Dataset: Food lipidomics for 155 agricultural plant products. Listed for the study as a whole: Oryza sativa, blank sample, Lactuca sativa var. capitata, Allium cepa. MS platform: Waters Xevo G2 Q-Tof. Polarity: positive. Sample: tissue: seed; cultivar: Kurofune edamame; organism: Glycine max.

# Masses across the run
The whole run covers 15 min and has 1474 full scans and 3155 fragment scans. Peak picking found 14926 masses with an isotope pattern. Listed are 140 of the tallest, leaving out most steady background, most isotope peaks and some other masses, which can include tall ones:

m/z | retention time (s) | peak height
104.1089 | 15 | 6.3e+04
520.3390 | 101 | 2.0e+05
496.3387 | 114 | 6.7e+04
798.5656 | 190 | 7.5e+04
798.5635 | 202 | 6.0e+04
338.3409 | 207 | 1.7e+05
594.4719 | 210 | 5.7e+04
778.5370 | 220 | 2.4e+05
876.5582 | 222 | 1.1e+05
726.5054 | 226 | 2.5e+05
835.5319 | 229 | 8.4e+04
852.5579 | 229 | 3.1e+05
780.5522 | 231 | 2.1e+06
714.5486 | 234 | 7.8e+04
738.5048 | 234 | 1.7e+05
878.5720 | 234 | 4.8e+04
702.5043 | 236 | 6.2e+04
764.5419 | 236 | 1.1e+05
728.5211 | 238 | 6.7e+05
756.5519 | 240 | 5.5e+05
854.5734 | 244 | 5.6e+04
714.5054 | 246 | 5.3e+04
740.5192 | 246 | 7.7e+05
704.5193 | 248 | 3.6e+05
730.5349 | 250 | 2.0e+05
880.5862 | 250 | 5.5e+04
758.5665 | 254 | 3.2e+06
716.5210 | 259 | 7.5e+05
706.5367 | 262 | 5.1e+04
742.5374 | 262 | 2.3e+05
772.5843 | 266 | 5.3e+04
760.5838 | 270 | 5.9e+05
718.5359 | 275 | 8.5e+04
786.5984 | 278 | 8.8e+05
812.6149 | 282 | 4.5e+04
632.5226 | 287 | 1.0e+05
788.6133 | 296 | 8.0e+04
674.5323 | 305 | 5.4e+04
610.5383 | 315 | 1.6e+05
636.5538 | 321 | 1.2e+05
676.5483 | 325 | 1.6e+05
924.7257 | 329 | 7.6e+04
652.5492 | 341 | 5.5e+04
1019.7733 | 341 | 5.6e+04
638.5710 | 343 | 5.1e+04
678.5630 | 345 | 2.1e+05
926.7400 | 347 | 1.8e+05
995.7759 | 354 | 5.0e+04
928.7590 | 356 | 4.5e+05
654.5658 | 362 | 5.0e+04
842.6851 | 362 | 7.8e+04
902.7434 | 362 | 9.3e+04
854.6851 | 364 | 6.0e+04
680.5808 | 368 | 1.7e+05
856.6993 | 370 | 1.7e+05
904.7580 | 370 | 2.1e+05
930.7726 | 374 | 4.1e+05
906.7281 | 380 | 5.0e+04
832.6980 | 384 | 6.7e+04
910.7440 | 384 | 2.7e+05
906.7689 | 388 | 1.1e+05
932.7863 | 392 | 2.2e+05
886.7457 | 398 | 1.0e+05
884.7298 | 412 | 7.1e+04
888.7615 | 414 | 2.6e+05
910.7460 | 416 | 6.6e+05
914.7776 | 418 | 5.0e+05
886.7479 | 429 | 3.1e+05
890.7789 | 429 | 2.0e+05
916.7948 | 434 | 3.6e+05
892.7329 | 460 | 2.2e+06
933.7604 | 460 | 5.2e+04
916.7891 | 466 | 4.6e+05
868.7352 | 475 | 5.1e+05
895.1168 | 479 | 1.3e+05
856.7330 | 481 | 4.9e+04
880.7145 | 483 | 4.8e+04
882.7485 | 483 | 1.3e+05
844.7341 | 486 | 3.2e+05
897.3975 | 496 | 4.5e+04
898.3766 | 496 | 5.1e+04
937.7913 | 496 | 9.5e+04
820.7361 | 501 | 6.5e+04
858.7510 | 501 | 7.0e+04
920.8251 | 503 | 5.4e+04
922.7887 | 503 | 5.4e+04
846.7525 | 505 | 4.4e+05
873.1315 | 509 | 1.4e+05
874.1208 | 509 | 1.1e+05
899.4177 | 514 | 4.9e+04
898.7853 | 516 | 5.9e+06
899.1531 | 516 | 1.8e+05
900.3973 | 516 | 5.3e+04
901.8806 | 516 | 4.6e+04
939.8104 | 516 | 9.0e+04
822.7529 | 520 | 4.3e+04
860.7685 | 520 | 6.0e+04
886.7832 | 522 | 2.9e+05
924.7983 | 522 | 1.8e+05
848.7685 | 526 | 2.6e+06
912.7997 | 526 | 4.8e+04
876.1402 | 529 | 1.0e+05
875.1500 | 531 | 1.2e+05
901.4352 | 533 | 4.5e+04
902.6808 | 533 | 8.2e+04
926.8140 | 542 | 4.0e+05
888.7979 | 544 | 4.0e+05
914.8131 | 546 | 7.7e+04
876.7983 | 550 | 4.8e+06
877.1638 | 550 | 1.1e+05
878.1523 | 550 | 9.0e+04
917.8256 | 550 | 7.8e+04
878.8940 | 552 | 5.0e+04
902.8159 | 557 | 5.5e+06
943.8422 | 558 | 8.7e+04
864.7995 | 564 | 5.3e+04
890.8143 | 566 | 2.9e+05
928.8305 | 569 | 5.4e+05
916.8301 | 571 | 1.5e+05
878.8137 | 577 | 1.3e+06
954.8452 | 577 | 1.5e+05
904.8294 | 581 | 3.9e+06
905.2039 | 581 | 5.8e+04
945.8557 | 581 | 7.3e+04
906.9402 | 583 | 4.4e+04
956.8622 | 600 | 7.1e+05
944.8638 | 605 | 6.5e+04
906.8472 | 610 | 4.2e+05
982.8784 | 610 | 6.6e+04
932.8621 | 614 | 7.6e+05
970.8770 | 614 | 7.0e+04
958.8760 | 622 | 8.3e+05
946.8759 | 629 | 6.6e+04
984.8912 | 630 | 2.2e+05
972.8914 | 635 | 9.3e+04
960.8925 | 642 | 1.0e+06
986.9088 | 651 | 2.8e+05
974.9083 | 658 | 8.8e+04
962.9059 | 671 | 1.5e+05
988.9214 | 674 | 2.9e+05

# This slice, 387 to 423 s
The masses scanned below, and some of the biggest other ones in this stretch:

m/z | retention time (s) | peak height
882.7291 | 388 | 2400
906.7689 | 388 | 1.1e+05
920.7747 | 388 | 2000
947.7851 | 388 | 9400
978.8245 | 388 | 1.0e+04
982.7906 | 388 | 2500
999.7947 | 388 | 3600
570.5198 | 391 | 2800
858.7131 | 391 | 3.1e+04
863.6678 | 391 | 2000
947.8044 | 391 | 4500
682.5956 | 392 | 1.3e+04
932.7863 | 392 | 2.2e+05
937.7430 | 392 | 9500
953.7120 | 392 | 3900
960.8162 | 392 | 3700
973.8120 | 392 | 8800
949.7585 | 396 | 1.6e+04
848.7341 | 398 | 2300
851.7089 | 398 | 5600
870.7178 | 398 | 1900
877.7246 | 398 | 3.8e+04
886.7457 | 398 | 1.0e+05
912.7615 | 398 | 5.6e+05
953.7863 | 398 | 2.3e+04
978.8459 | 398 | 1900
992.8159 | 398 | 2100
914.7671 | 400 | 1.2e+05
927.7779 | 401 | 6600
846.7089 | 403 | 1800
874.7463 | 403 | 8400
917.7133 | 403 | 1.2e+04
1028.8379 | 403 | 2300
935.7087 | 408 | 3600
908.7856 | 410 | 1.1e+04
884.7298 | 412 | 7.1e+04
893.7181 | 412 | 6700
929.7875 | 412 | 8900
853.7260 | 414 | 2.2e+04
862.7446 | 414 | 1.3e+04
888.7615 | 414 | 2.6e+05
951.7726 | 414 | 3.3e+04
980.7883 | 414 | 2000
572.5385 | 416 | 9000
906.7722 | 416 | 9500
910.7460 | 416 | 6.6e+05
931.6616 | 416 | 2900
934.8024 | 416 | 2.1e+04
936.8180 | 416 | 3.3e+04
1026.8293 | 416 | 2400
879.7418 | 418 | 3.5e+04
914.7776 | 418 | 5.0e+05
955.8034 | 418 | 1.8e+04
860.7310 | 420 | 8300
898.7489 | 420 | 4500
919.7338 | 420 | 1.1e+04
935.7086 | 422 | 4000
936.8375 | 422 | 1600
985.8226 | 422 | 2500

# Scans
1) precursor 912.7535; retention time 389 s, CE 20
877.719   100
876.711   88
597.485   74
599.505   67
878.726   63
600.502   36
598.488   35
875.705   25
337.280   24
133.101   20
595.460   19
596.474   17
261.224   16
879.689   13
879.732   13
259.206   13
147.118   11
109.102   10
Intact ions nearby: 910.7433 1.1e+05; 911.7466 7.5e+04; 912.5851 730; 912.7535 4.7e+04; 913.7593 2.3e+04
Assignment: Ion formula C57H100NO7+; adduct and structure open. Likely class: Glycerolipids. The selected precursor is its M+2 isotope peak.

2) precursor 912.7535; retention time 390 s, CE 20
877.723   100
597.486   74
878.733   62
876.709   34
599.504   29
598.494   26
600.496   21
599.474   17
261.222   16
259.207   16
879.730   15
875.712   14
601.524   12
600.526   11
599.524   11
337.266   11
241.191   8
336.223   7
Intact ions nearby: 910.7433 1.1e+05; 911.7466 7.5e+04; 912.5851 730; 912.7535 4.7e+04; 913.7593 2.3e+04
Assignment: Tentative composition C57H100NO7+. Likely class: Glycerolipids. The selected precursor is its M+2 isotope peak.

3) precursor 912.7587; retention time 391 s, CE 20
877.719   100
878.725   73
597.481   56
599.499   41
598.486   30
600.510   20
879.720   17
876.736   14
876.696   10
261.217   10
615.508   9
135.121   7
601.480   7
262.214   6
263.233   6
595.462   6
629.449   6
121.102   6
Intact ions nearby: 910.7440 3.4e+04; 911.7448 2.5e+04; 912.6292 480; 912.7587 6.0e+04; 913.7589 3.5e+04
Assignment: Ion formula C57H102NO7+; adduct and structure open.

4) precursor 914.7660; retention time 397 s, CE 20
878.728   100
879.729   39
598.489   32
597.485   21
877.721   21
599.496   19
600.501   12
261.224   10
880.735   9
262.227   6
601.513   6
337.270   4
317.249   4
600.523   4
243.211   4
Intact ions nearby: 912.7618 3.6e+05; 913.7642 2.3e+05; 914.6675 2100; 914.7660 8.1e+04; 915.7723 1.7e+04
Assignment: Tentative composition C57H102NO7+. The selected precursor is its M+2 isotope peak.

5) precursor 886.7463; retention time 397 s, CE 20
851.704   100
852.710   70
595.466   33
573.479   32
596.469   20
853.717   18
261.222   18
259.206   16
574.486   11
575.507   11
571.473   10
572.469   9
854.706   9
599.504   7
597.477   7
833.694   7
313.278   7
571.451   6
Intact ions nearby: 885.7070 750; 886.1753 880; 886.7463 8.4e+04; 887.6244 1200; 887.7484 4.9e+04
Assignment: Ion formula C55H100NO7+; adduct and structure open.

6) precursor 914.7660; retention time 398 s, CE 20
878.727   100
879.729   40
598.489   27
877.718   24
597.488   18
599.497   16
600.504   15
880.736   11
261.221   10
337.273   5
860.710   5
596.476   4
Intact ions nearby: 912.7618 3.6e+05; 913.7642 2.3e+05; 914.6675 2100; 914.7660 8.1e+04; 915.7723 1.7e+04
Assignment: Tentative composition C57H102NO7+. The selected precursor is its M+2 isotope peak.

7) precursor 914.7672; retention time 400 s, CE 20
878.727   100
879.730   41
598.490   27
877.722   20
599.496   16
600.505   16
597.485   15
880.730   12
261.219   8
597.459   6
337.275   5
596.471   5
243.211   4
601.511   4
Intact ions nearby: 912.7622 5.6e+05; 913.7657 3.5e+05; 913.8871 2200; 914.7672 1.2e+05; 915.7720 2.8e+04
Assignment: Ion formula C57H102NO7+; adduct and structure open. Likely class: Glycerolipids. The selected precursor is its M+2 isotope peak.

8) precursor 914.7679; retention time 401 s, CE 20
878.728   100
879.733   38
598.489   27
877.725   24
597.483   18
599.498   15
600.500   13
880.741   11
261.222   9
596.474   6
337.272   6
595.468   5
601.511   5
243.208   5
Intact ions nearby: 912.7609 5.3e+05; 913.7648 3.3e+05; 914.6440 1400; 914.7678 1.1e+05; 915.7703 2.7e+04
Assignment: Ion formula C57H102NO7+; adduct and structure open. Likely class: Glycerolipids. The selected precursor is its M+2 isotope peak.

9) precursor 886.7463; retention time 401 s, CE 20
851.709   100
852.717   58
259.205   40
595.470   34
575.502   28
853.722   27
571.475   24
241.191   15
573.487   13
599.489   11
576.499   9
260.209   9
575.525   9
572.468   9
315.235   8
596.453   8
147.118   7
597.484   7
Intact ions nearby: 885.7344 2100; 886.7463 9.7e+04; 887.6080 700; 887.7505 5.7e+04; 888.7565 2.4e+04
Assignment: Tentative composition C55H100NO7+.
Assigned peaks:
- 147.118 = C11H15+
- 259.205 = C18H27O+
- 571.475 = C37H63O4+
- 572.468 = C36H62NO4+
- 573.487 = C37H65O4+
- 575.502 = C37H67O4+
- 575.525 = C34H71O6+
- 576.499 = C36H66NO4+
- 596.453 = C34H62NO7+
- 597.484 = C39H65O4+
- 599.489 = C35H67O7+
- 851.709 = C55H95O6+ loss of H2O + NH3
- 852.717 = C55H96O6+•

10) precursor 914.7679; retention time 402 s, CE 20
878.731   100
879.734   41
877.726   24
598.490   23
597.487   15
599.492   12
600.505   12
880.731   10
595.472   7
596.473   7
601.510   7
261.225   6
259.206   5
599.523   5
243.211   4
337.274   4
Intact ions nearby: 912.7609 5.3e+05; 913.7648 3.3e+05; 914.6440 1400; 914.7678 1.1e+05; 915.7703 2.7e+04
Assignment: Ion formula C57H102NO7+; adduct and structure open. The selected precursor is its M+2 isotope peak.

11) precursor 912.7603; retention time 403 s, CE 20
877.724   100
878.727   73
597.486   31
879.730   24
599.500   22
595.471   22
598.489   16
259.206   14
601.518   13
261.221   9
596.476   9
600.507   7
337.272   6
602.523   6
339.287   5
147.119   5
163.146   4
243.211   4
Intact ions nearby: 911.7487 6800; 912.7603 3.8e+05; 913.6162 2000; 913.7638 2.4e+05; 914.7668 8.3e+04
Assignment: Tentative composition C57H102NO7+. Likely class: Glycerolipids.
Assigned peaks:
- 243.211 = C18H27+
- 259.206 = C18H27O+
- 261.221 = C18H29O+
- 337.272 = C21H37O3+
- 595.471 = C39H63O4+
- 597.486 = C39H65O4+
- 601.518 = C39H69O4+
- 877.724 = C57H97O6+ loss of H2O + NH3
- 878.727 = C56H96NO6+

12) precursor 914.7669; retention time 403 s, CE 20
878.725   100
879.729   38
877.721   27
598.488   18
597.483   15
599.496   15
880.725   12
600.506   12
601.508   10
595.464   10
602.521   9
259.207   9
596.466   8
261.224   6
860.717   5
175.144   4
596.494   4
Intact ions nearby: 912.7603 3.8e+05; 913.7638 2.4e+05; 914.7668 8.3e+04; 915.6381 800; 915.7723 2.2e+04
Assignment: Ion formula C57H102NO7+; adduct and structure open. Likely class: Glycerolipids. The selected precursor is its M+2 isotope peak.

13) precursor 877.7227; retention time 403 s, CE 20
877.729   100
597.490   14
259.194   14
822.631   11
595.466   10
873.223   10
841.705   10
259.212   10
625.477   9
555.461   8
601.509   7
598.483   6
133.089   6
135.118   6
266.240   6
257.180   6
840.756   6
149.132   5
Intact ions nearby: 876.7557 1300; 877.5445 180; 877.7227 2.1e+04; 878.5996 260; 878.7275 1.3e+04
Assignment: Comes out with scan 11, which has this ion among its fragments, so it may be a piece broken off in the ion source. Going by this scan only: Tentative composition C55H98NaO6+. The call may need more than this one scan.

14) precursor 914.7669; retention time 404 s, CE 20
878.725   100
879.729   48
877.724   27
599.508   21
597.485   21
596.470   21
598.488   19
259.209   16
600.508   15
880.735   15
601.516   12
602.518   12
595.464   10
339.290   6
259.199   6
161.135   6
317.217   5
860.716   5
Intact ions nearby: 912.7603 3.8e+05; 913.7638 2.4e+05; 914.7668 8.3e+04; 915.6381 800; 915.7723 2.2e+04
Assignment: Ion formula C57H102NO7+; adduct and structure open. Likely class: Glycerolipids. The selected precursor is its M+2 isotope peak.

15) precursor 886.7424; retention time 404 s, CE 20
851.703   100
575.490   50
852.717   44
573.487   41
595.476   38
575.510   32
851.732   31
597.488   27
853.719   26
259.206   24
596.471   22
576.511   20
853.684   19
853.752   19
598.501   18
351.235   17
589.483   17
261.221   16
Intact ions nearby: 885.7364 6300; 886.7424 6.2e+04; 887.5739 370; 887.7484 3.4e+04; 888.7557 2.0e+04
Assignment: Tentative composition C55H100NO7+.
Assigned peaks:
- 259.206 = C18H27O+
- 261.221 = C18H29O+
- 573.487 = C37H65O4+
- 575.490 = C33H67O7+
- 576.511 = C37H68O4+•
- 589.483 = C37H65O5+
- 597.488 = C39H65O4+
- 598.501 = C35H68NO6+
- 851.732 = C55H97NO5+•
- 852.717 = C55H96O6+•
- 853.719 = C54H95NO6+•

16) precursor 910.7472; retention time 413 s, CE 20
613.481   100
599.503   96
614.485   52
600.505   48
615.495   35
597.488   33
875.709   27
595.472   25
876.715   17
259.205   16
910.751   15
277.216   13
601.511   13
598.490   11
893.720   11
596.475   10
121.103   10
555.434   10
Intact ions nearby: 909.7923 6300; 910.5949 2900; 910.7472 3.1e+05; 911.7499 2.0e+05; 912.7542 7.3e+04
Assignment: Lipid TG 54:7;O (C57H96O7, [M+NH4]+), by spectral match.
Assigned peaks:
- 259.205 = C18H27O+
- 277.216 = C18H29O2+
- 595.472 = C39H63O4+
- 597.488 = C39H65O4+
- 599.503 = C39H67O4+
- 613.481 = C39H65O5+
- 615.495 = C39H67O5+
- 875.709 = C57H95O6+ loss of H2O + NH3
- 876.715 = C57H96O6+•
- 893.720 = C57H97O7+ loss of NH3
- 910.751 = C57H100NO7+ precursor

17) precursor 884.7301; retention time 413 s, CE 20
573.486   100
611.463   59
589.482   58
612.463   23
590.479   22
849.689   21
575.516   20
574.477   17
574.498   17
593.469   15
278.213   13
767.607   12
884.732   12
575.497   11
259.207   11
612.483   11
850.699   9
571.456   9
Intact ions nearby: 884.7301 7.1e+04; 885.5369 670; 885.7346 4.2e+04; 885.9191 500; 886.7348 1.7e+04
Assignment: Ion formula C55H98NO7+; adduct and structure open. Likely class: Glycerolipids.
Assigned peaks:
- 259.207 = C18H27O+
- 571.456 = C33H63O7+
- 573.486 = C37H65O4+
- 574.498 = C37H66O4+•
- 575.516 = C41H67O+
- 589.482 = C37H65O5+
- 590.479 = C36H64NO5+
- 611.463 = C39H63O5+
- 612.463 = C38H62NO5+
- 612.483 = C35H66NO7+
- 767.607 = C48H81NO6+•
- 884.732 = C55H98NO7+ precursor

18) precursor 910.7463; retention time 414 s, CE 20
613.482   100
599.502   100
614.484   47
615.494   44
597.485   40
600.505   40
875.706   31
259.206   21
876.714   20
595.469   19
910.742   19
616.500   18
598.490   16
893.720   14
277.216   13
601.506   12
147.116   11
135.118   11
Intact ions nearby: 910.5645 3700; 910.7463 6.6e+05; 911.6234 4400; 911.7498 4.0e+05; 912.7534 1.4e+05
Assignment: Lipid TG 54:7;O (C57H96O7, [M+NH4]+), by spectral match.
Assigned peaks:
- 147.116 = C11H15+
- 259.206 = C18H27O+
- 277.216 = C18H29O2+
- 595.469 = C39H63O4+
- 597.485 = C39H65O4+
- 599.502 = C39H67O4+
- 613.482 = C39H65O5+
- 893.720 = C57H97O7+ loss of NH3
- 910.742 = C57H100NO7+ precursor

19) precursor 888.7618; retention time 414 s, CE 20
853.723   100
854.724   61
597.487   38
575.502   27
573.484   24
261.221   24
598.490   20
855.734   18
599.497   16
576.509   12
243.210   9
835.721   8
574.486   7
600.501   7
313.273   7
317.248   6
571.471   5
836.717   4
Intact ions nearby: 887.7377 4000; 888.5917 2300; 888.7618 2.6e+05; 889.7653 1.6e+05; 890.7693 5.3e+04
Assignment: Ion formula C55H102NO7+; adduct and structure open. Likely class: Glycerolipids.
Assigned peaks:
- 243.210 = C18H27+
- 261.221 = C18H29O+
- 313.273 = C19H37O3+
- 317.248 = C21H33O2+
- 571.471 = C37H63O4+
- 573.484 = C37H65O4+
- 575.502 = C37H67O4+
- 576.509 = C37H68O4+•
- 835.721 = C55H95O5+ loss of 2 H2O + NH3
- 836.717 = C54H94NO5+
- 853.723 = C55H97O6+ loss of H2O + NH3
- 854.724 = C54H96NO6+
- 855.734 = C54H97NO6+•

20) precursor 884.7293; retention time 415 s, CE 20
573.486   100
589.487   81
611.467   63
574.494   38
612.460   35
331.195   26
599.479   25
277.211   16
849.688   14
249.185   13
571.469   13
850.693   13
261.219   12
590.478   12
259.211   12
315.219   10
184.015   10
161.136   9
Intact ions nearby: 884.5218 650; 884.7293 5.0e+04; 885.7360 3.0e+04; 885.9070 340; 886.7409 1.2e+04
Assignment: Ion formula C55H98NO7+; adduct and structure open. Likely class: Glycerolipids.
Assigned peaks:
- 249.185 = C16H25O2+
- 331.195 = C23H25NO+•
- 571.469 = C37H63O4+
- 573.486 = C37H65O4+
- 574.494 = C37H66O4+•
- 590.478 = C36H64NO5+
- 611.467 = C39H63O5+
- 612.460 = C38H62NO5+
- 850.693 = C54H92NO6+

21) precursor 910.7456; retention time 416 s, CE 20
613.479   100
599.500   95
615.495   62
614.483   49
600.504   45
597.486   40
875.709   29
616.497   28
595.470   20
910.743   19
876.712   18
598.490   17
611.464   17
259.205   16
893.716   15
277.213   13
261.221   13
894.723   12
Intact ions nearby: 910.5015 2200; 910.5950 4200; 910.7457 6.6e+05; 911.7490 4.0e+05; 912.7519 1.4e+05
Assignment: Ion formula C57H100NO7+; adduct and structure open. Likely class: Glycerolipids.
Assigned peaks:
- 259.205 = C18H27O+
- 261.221 = C18H29O+
- 595.470 = C39H63O4+
- 597.486 = C39H65O4+
- 599.500 = C39H67O4+
- 611.464 = C39H63O5+
- 613.479 = C39H65O5+
- 615.495 = C39H67O5+
- 875.709 = C57H95O6+ loss of H2O + NH3
- 876.712 = C56H94NO6+
- 894.723 = C56H96NO7+ loss of CH4
- 910.743 = C57H100NO7+ precursor

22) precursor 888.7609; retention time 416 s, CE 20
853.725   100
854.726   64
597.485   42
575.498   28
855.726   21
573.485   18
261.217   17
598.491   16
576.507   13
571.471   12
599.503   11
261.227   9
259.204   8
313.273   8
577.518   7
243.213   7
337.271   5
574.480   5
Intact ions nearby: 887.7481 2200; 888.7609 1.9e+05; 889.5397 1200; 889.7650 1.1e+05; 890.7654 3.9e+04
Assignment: Ion formula C55H102NO7+; adduct and structure open.
Assigned peaks:
- 313.273 = C19H37O3+
- 571.471 = C37H63O4+
- 573.485 = C37H65O4+
- 577.518 = C37H69O4+
- 599.503 = C39H67O4+
- 853.725 = C55H97O6+ loss of H2O + NH3
- 854.726 = C54H96NO6+
- 855.726 = C54H97NO6+•

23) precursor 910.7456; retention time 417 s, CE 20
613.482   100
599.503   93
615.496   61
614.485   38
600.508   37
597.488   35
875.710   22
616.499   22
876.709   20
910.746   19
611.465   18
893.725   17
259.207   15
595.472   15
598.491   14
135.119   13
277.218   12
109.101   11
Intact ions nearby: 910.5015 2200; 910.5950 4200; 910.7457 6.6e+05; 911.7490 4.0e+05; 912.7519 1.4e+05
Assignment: [M+NH4]+ of TG 54:7;O, C57H96O7; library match, given at the level the spectrum supports. (triacylglycerol).
Assigned peaks:
- 109.101 = C8H13+
- 259.207 = C18H27O+
- 277.218 = C18H29O2+
- 595.472 = C39H63O4+
- 597.488 = C39H65O4+
- 599.503 = C39H67O4+
- 613.482 = C39H65O5+
- 615.496 = C39H67O5+
- 875.710 = C57H95O6+ loss of H2O + NH3
- 893.725 = C57H97O7+ loss of NH3
- 910.746 = C57H100NO7+ precursor

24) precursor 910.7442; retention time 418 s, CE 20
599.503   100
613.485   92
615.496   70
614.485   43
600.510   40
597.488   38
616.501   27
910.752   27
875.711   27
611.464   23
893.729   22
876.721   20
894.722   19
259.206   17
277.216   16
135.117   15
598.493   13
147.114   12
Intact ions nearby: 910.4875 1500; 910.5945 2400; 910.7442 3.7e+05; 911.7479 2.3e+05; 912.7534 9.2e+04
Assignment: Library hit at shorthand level: TG 54:7;O | C57H96O7 | [M+NH4]+.
Assigned peaks:
- 135.117 = C10H15+
- 259.206 = C18H27O+
- 277.216 = C18H29O2+
- 597.488 = C39H65O4+
- 599.503 = C39H67O4+
- 600.510 = C39H68O4+•
- 613.485 = C39H65O5+
- 615.496 = C39H67O5+
- 875.711 = C57H95O6+ loss of H2O + NH3
- 876.721 = C57H96O6+•
- 894.722 = C56H96NO7+ loss of CH4
- 910.752 = C57H100NO7+ precursor

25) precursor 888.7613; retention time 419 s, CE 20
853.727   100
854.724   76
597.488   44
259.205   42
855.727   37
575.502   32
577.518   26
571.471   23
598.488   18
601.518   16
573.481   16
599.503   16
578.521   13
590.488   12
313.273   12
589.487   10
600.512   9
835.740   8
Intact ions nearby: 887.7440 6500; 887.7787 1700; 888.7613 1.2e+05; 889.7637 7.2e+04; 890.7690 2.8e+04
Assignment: Ion formula C55H102NO7+; adduct and structure open. Likely class: Glycerolipids.
Assigned peaks:
- 259.205 = C18H27O+
- 313.273 = C19H37O3+
- 571.471 = C37H63O4+
- 575.502 = C37H67O4+
- 577.518 = C37H69O4+
- 590.488 = C37H66O5+•
- 599.503 = C39H67O4+
- 601.518 = C39H69O4+
- 835.740 = C52H99O7+ loss of C3H3N
- 853.727 = C55H97O6+ loss of H2O + NH3
- 854.724 = C54H96NO6+

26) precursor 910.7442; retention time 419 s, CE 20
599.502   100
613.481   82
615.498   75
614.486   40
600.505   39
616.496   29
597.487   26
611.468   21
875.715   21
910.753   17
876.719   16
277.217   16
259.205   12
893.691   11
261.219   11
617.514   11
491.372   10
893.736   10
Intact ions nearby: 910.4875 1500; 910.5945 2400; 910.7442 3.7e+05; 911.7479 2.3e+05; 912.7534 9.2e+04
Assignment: Ion formula C57H100NO7+; adduct and structure open. Likely class: Glycerolipids.
Assigned peaks:
- 259.205 = C18H27O+
- 277.217 = C18H29O2+
- 491.372 = C30H51O5+
- 597.487 = C39H65O4+
- 599.502 = C39H67O4+
- 611.468 = C39H63O5+
- 613.481 = C39H65O5+
- 615.498 = C39H67O5+
- 616.496 = C38H66NO5+
- 617.514 = C39H69O5+
- 875.715 = C57H95O6+ loss of H2O + NH3
- 876.719 = C57H96O6+•
- 910.753 = C57H100NO7+ precursor

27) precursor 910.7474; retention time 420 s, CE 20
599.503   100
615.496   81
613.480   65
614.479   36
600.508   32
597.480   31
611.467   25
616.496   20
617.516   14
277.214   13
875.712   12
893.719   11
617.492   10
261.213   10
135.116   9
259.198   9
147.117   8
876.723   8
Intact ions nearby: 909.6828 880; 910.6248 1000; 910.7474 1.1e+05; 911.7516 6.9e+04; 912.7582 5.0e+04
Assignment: Ion formula C57H100NO7+; adduct and structure open. Likely class: Glycerolipids.
Assigned peaks:
- 135.116 = C10H15+
- 147.117 = C11H15+
- 599.503 = C39H67O4+
- 611.467 = C39H63O5+
- 613.480 = C39H65O5+
- 614.479 = C38H64NO5+
- 615.496 = C39H67O5+
- 616.496 = C38H66NO5+
- 617.516 = C39H69O5+
- 875.712 = C57H95O6+ loss of H2O + NH3
- 893.719 = C57H97O7+ loss of NH3

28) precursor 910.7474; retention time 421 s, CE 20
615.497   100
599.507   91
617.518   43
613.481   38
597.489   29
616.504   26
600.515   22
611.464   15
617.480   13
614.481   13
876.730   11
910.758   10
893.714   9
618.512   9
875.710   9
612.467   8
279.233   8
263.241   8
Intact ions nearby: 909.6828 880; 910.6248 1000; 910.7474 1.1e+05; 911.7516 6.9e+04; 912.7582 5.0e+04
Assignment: Ion formula C57H100NO7+; adduct and structure open. Likely class: Glycerolipids.
Assigned peaks:
- 279.233 = C18H31O2+
- 597.489 = C39H65O4+
- 600.515 = C39H68O4+•
- 611.464 = C39H63O5+
- 613.481 = C39H65O5+
- 614.481 = C38H64NO5+
- 615.497 = C39H67O5+
- 616.504 = C39H68O5+•
- 617.480 = C38H65O6+
- 618.512 = C38H68NO5+
- 875.710 = C57H95O6+ loss of H2O + NH3
- 910.758 = C57H100NO7+ precursor

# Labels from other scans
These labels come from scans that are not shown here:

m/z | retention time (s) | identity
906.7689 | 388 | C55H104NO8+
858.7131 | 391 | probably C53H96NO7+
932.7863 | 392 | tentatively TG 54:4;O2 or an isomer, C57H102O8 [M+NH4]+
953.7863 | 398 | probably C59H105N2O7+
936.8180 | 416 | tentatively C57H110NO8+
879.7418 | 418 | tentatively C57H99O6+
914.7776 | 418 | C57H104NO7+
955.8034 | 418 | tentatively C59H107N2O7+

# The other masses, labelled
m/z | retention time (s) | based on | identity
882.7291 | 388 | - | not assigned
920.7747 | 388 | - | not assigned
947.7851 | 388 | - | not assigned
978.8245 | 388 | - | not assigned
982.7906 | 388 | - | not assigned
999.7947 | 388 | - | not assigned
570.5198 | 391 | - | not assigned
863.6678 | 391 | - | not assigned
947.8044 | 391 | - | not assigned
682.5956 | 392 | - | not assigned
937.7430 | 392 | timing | probably [M+Na]+ of the molecule that gives 932.7863 (tentatively TG 54:4;O2 or an isomer)
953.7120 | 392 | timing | probably [M+K]+ of the molecule that gives 932.7863 (tentatively TG 54:4;O2 or an isomer)
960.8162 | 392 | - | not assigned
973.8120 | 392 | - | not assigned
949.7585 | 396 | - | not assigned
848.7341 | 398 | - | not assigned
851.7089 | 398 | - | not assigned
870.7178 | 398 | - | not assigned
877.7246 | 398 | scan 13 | tentatively C55H98NaO6+
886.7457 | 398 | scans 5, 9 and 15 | probably C55H100NO7+
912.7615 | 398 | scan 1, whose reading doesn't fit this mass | not assigned
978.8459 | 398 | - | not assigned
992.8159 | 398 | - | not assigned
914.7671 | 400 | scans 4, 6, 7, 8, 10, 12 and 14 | perhaps an isotope peak of C57H102NO7+
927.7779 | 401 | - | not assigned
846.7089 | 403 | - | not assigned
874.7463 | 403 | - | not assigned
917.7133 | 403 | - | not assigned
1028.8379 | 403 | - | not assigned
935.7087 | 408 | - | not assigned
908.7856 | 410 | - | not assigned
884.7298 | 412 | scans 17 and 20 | C55H98NO7+
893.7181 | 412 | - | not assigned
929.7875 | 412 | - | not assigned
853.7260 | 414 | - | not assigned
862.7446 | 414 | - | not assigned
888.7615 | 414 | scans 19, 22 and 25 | C55H102NO7+
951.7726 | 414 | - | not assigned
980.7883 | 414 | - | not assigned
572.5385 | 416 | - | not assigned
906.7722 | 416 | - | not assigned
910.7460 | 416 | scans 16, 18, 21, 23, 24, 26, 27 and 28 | putatively TG 54:7;O, C57H96O7 [M+NH4]+
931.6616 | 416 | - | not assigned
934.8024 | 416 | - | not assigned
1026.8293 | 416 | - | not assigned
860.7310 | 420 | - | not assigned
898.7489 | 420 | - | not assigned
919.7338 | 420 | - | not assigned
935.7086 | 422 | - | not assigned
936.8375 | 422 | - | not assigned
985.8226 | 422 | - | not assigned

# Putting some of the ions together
- At 392 s, 3 masses probably come from one molecule, tentatively TG 54:4;O2 or an isomer (C57H102O8): 932.7863 [M+NH4]+, 937.7430 [M+Na]+ and 953.7120 [M+K]+.